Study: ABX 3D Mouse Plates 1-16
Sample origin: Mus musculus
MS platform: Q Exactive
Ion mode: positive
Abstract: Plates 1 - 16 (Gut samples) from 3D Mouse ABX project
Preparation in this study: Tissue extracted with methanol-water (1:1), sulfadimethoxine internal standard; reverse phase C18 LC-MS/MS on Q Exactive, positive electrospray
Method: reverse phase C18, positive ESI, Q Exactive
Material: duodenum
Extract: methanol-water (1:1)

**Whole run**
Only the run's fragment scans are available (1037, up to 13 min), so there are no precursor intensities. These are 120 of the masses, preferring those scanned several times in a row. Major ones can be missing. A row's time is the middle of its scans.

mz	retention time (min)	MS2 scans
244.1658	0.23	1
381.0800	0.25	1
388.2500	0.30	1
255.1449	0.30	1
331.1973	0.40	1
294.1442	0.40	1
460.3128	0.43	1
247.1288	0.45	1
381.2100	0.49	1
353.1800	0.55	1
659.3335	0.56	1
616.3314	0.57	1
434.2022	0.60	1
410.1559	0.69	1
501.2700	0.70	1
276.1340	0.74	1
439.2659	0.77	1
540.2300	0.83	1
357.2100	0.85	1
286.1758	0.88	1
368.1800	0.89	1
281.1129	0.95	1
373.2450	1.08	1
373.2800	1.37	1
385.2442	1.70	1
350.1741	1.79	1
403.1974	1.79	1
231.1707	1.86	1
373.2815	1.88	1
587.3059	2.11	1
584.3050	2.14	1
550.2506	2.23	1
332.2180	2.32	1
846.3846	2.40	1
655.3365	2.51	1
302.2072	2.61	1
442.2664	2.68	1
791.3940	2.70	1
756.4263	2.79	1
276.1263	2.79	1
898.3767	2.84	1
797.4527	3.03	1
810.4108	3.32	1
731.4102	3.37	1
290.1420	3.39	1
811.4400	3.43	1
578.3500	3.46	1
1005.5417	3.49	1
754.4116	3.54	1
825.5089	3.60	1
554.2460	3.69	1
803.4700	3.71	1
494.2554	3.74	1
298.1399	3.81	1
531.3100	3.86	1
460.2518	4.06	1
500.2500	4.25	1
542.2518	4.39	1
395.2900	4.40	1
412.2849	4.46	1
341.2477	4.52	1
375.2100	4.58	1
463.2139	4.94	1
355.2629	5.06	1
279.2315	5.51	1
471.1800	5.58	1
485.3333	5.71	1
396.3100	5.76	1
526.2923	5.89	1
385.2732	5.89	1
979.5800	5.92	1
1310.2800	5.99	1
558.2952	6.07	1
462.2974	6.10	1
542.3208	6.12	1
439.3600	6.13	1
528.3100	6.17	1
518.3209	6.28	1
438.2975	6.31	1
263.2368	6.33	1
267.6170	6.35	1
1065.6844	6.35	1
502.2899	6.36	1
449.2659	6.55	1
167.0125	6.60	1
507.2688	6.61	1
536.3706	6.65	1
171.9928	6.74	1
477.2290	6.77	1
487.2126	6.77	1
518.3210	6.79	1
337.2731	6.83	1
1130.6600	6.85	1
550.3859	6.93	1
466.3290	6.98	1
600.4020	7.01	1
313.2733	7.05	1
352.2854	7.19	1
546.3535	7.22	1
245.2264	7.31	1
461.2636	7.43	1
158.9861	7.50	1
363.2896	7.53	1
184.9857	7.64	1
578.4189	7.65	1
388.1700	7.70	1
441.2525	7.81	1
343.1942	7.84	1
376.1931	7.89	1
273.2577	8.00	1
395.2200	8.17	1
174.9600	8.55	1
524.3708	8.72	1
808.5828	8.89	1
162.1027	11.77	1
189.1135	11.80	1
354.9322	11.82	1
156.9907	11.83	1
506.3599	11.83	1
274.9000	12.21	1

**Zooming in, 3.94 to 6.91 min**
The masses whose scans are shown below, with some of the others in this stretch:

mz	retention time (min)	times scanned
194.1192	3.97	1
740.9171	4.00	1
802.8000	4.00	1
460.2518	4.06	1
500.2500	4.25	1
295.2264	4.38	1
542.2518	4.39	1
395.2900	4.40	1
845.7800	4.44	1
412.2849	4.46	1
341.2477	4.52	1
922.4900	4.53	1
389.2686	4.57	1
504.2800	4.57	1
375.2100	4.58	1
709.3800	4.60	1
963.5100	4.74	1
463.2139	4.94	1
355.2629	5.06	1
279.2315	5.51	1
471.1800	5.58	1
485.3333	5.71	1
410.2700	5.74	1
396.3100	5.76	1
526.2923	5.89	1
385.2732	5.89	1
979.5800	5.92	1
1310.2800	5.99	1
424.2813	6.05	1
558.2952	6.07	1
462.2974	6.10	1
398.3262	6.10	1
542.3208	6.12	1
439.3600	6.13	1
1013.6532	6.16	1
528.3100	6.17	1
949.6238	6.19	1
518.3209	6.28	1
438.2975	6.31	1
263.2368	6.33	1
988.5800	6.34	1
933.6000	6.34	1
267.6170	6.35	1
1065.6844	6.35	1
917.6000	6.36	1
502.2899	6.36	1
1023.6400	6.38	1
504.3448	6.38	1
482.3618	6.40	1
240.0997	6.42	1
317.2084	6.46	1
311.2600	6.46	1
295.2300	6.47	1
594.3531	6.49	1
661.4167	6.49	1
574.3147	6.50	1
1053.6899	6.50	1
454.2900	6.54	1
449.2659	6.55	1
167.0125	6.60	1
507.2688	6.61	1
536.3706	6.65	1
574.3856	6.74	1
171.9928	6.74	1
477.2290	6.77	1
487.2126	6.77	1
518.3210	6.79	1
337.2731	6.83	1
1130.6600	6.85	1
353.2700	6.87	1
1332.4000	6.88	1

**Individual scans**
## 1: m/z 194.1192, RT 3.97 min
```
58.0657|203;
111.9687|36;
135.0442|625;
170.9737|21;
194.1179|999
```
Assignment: Fragment formulas: 135.0442 C8H7O2+, 58.0657 C3H8N+. Ion C11H16NO2+, likely [M+H]+ of C11H15NO2; structure open. Estimated probability 0.87.
Candidates for C11H15NO2 [M+H]+, with the chance of each: Butyl 4-aminobenzoate, CCCCOC(=O)c1ccc(N)cc1: 0.36; pentyl pyridine-4-carboxylate, CCCCCOC(=O)c1ccncc1: 0.04; something else: 0.60

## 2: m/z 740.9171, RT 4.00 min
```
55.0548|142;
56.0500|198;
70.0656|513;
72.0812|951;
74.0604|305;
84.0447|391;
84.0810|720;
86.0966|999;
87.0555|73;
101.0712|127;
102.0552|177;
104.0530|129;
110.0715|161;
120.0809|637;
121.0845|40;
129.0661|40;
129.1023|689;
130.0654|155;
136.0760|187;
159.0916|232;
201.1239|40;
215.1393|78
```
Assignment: Fragments with one fitting formula: 129.1023 C6H13N2O+, 120.0809 C8H10N+, 86.0966 C5H12N+, 84.0810 C5H10N+, 72.0812 C4H10N+. Commonly read as 120.0809 (phenylalanine immonium), 86.0966 (leucine or isoleucine immonium), 84.0810 (lysine or pipecolate immonium), though other structures fit.

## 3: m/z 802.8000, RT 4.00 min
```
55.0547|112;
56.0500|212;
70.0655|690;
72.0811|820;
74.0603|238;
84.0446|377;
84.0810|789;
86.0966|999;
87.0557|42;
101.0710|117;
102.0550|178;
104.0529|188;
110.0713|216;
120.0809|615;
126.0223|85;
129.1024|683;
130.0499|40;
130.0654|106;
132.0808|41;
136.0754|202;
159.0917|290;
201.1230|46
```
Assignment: Fragments with one fitting formula: 129.1024 C6H13N2O+, 86.0966 C5H12N+, 84.0810 C5H10N+, 72.0811 C4H10N+, 70.0655 C4H8N+. Commonly read as 86.0966 (leucine or isoleucine immonium), 84.0810 (lysine or pipecolate immonium), 70.0655 (proline immonium), though other structures fit.

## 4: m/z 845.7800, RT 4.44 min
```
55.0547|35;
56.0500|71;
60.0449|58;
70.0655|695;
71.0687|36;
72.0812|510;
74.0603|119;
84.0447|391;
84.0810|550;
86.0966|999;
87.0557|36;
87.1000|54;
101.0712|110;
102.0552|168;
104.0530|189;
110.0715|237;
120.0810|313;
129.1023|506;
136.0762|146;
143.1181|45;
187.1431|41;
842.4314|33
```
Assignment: Fragments with one fitting formula: 129.1023 C6H13N2O+, 86.0966 C5H12N+, 84.0810 C5H10N+, 72.0812 C4H10N+, 70.0655 C4H8N+. Commonly read as 86.0966 (leucine or isoleucine immonium), 84.0810 (lysine or pipecolate immonium), 70.0655 (proline immonium), though other structures fit.

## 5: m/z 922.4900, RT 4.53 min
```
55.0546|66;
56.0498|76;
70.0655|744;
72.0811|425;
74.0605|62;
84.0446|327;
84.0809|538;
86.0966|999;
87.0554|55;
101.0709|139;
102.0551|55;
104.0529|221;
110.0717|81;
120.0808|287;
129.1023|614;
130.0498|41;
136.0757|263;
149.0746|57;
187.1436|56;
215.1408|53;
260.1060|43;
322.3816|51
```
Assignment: Fragments with one fitting formula: 129.1023 C6H13N2O+, 86.0966 C5H12N+, 84.0809 C5H10N+, 72.0811 C4H10N+, 70.0655 C4H8N+. Commonly read as 86.0966 (leucine or isoleucine immonium), 84.0809 (lysine or pipecolate immonium), 70.0655 (proline immonium), though other structures fit.

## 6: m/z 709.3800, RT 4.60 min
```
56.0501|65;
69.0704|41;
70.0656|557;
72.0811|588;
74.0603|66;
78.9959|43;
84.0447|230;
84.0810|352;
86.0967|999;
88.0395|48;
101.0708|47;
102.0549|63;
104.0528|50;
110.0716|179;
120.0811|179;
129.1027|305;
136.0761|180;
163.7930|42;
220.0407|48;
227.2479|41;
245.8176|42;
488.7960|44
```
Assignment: Fragments with one fitting formula: 129.1027 C6H13N2O+, 86.0967 C5H12N+, 84.0810 C5H10N+, 72.0811 C4H10N+, 70.0656 C4H8N+. Commonly read as 86.0967 (leucine or isoleucine immonium), 84.0810 (lysine or pipecolate immonium), 70.0656 (proline immonium), though other structures fit.

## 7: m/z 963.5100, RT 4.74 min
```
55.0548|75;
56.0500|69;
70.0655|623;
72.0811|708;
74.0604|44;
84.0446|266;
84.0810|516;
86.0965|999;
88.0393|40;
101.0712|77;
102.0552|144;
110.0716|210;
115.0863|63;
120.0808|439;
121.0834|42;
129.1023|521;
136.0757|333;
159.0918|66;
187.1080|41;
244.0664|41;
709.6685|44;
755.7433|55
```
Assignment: Fragments with one fitting formula: 129.1023 C6H13N2O+, 86.0965 C5H12N+, 84.0810 C5H10N+, 72.0811 C4H10N+, 70.0655 C4H8N+. Commonly read as 86.0965 (leucine or isoleucine immonium), 84.0810 (lysine or pipecolate immonium), 70.0655 (proline immonium), though other structures fit.

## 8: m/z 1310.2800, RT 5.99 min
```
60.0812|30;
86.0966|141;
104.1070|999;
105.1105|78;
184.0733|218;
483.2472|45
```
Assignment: Fragments with one fitting formula: 104.1070 C5H14NO+, 86.0966 C5H12N+. Commonly read as 104.1070 (choline), though other structures fit.

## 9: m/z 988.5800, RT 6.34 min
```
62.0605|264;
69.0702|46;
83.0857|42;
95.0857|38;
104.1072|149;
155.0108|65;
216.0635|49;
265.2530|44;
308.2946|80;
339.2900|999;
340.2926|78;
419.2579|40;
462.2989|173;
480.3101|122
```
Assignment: Fragments with one fitting formula: 104.1072 C5H14NO+, 62.0605 C2H8NO+.

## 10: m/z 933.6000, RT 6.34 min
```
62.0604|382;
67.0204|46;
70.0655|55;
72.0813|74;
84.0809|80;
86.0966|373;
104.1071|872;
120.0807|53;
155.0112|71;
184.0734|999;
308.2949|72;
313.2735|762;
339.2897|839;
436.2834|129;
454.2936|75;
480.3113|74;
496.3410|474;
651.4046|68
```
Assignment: Fragments with one fitting formula: 104.1071 C5H14NO+, 86.0966 C5H12N+, 84.0809 C5H10N+, 72.0813 C4H10N+, 62.0604 C2H8NO+. Commonly read as 104.1071 (choline), though other structures fit.

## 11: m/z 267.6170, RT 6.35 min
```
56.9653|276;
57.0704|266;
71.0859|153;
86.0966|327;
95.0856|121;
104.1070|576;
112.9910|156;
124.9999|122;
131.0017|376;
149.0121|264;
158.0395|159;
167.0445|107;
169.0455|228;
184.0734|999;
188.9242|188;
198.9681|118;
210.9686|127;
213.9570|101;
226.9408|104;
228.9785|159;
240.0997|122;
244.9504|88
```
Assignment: Fragments with one fitting formula: 57.0704 C4H9+.

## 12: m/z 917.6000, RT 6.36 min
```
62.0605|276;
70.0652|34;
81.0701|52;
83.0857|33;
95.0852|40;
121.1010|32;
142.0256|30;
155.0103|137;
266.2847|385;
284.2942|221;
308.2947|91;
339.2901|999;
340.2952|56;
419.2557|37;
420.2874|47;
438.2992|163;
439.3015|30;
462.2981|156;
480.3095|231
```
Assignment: Tentative composition C44H91N2O13P2+. Another ion of the same compound would help confirm this. Estimated probability 0.61.

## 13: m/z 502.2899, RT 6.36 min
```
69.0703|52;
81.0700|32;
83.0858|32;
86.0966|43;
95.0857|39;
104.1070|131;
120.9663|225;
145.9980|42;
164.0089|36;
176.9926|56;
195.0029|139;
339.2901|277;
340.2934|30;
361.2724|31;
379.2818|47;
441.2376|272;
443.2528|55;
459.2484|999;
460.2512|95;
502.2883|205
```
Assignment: Probably LPE 18:1, C23H46NO7P, as [M+Na]+. Estimated probability 0.83.

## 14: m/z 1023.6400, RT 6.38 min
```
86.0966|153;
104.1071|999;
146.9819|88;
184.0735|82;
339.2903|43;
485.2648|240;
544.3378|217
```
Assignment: Fragments with one fitting formula: 104.1071 C5H14NO+, 86.0966 C5H12N+. Commonly read as 104.1071 (choline), though other structures fit.

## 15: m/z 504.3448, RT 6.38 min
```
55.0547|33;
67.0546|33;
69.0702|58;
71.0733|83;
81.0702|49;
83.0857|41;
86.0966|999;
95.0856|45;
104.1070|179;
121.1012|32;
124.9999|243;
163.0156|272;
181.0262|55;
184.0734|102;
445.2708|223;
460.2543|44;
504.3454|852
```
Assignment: Losses from the precursor: C3H9N to 445.2708. Ion C24H52NNaO6P+, likely [M+Na]+ of C24H52NO6P; structure open. Estimated probability 0.81. Likely class: Glycerophospholipids. Another ion of the same compound would help confirm this.

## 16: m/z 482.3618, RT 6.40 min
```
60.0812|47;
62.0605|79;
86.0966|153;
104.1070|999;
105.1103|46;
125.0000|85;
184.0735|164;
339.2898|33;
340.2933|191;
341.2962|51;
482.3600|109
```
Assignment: Comes out with scan 15, and the two masses fit one molecule, C24H52NO6P, as [M+Na]+ there and [M+H]+ here. Marker ions: 184.0735 phosphocholine head group, 104.1070 choline. Level 3: C24H52NO6P | [M+H]+ | LPC O-16:0 or isomer. The spectrum gives chain length, not branching or attachment site.

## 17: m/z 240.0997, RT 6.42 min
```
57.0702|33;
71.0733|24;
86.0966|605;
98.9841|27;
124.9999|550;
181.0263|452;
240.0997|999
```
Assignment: Losses from the precursor: C3H9N to 181.0263. Tentatively C[N+](C)(C)CCOP(=O)(O)OCCC=O or a related isomer (C8H19NO5P, [M]+). Estimated probability 0.50.

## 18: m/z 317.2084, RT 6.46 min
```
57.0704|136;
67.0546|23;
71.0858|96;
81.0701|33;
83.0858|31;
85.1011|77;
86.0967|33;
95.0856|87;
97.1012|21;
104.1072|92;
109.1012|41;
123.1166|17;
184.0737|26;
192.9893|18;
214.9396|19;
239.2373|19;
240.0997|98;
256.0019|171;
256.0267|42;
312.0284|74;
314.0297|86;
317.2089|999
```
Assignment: Fragments with one fitting formula: 104.1072 C5H14NO+, 95.0856 C7H11+, 85.1011 C6H13+, 71.0858 C5H11+, 57.0704 C4H9+. Commonly read as 104.1072 (choline), though other structures fit.

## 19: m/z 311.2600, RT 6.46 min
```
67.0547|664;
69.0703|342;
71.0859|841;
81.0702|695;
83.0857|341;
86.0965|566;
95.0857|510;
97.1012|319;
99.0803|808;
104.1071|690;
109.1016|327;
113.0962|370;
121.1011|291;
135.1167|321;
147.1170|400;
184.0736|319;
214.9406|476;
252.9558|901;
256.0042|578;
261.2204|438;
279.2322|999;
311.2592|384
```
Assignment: Fragments with one fitting formula: 104.1071 C5H14NO+, 99.0803 C6H11O+, 81.0702 C6H9+, 71.0859 C5H11+, 67.0547 C5H7+. Commonly read as 104.1071 (choline), though other structures fit.

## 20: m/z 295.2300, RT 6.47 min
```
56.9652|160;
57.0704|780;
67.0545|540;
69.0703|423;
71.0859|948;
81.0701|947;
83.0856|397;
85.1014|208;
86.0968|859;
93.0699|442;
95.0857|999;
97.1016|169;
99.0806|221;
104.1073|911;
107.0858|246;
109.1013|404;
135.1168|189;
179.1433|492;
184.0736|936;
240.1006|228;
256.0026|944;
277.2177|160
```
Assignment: Fragments with one fitting formula: 95.0857 C7H11+, 86.0968 C5H12N+, 81.0701 C6H9+, 71.0859 C5H11+, 57.0704 C4H9+.

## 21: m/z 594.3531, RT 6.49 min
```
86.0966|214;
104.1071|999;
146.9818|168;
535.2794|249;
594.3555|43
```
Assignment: Losses from the precursor: C3H9N to 535.2794. A weak lead: LPC 22:4, C30H54NO7P, [M+Na]+. Estimated probability 0.62.

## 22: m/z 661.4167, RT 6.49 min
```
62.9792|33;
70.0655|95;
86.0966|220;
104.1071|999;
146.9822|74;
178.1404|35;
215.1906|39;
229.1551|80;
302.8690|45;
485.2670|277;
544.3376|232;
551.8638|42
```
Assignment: Fragments with one fitting formula: 104.1071 C5H14NO+, 86.0966 C5H12N+, 70.0655 C4H8N+. Commonly read as 104.1071 (choline), 86.0966 (leucine or isoleucine immonium), though other structures fit. Candidate ion formulas, none certain: C35H57N4O8+, score 0.08.

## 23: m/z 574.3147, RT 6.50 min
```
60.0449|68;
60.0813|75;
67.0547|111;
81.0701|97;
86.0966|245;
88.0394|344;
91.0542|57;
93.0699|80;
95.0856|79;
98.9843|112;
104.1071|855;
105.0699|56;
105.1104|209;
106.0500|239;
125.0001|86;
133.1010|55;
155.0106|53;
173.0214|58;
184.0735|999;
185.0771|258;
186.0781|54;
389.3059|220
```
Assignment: Probably LPS 22:4, C28H48NO9P, as [M+H]+. Estimated probability 0.72.

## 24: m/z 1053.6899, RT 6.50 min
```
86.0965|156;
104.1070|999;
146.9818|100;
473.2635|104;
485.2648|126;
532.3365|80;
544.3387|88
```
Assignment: Fragments with one fitting formula: 104.1070 C5H14NO+, 86.0965 C5H12N+. Commonly read as 104.1070 (choline), though other structures fit.

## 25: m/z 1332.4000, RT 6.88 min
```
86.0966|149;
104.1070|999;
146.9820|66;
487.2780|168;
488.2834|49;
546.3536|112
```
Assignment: Fragments with one fitting formula: 104.1070 C5H14NO+, 86.0966 C5H12N+. Commonly read as 104.1070 (choline), though other structures fit.

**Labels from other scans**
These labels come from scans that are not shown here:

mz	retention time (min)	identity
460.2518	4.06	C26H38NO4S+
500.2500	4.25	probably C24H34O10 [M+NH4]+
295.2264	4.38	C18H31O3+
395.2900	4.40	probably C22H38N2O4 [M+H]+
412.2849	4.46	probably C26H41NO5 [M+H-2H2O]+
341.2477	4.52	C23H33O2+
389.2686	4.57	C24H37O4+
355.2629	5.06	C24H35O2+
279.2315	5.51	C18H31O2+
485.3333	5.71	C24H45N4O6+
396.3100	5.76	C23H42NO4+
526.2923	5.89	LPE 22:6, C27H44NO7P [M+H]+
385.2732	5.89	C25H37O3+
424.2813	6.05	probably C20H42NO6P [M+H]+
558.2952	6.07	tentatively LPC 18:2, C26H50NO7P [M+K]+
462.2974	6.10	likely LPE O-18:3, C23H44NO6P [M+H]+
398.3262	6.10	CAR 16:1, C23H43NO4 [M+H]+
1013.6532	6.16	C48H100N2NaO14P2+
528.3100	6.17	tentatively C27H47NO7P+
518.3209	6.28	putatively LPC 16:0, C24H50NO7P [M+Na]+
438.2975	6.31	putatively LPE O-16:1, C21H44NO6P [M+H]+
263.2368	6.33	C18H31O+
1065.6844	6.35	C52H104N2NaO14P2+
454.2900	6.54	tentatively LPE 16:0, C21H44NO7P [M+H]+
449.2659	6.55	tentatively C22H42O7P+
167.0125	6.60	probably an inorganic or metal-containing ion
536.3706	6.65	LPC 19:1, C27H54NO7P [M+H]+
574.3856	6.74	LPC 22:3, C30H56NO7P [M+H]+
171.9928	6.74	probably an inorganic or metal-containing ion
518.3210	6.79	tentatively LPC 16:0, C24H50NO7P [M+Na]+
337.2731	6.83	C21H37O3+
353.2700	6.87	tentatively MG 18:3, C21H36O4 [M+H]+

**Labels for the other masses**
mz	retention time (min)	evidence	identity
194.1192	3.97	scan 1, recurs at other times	probably C11H15NO2 [M+H]+ (perhaps background, or a peak's tail)
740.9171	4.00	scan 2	unassigned
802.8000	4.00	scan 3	unassigned
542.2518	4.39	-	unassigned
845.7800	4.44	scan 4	unassigned
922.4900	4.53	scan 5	unassigned
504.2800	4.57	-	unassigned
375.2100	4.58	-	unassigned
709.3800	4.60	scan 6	unassigned
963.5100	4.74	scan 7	unassigned
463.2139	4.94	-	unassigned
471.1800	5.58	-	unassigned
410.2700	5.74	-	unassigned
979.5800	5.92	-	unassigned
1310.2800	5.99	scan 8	unassigned
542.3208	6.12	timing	probably [M+Na]+ of the molecule that gives 558.2952 (tentatively LPC 18:2)
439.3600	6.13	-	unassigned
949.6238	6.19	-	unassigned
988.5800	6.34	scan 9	unassigned
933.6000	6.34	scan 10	unassigned
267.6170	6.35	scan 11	unassigned
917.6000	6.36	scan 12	tentatively C44H91N2O13P2+
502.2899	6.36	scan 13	likely LPE 18:1, C23H46NO7P [M+Na]+
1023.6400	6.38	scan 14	unassigned
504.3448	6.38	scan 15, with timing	probably [M+Na]+ of the molecule that gives 482.3618 (tentatively LPC O-16:0 or an isomer)
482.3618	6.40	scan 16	tentatively LPC O-16:0 or an isomer, C24H52NO6P [M+H]+
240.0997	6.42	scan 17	tentatively C[N+](C)(C)CCOP(=O)(O)OCCC=O or an isomer, C8H19NO5P [M]+
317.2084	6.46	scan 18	unassigned
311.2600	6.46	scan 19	unassigned
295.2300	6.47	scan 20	unassigned
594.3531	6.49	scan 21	tentatively LPC 22:4, C30H54NO7P [M+Na]+
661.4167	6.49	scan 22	unassigned
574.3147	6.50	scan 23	likely LPS 22:4, C28H48NO9P [M+H]+
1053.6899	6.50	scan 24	unassigned
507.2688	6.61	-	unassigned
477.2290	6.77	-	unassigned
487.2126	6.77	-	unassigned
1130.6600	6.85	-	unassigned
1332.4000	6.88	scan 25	unassigned

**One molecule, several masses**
- At 6.07 min, 2 masses probably come from one molecule, tentatively LPC 18:2 (C26H50NO7P): 558.2952 [M+K]+ and 542.3208 [M+Na]+.
- At 6.40 min, 2 masses probably come from one molecule, tentatively LPC O-16:0 or an isomer (C24H52NO6P): 482.3618 [M+H]+ and 504.3448 [M+Na]+.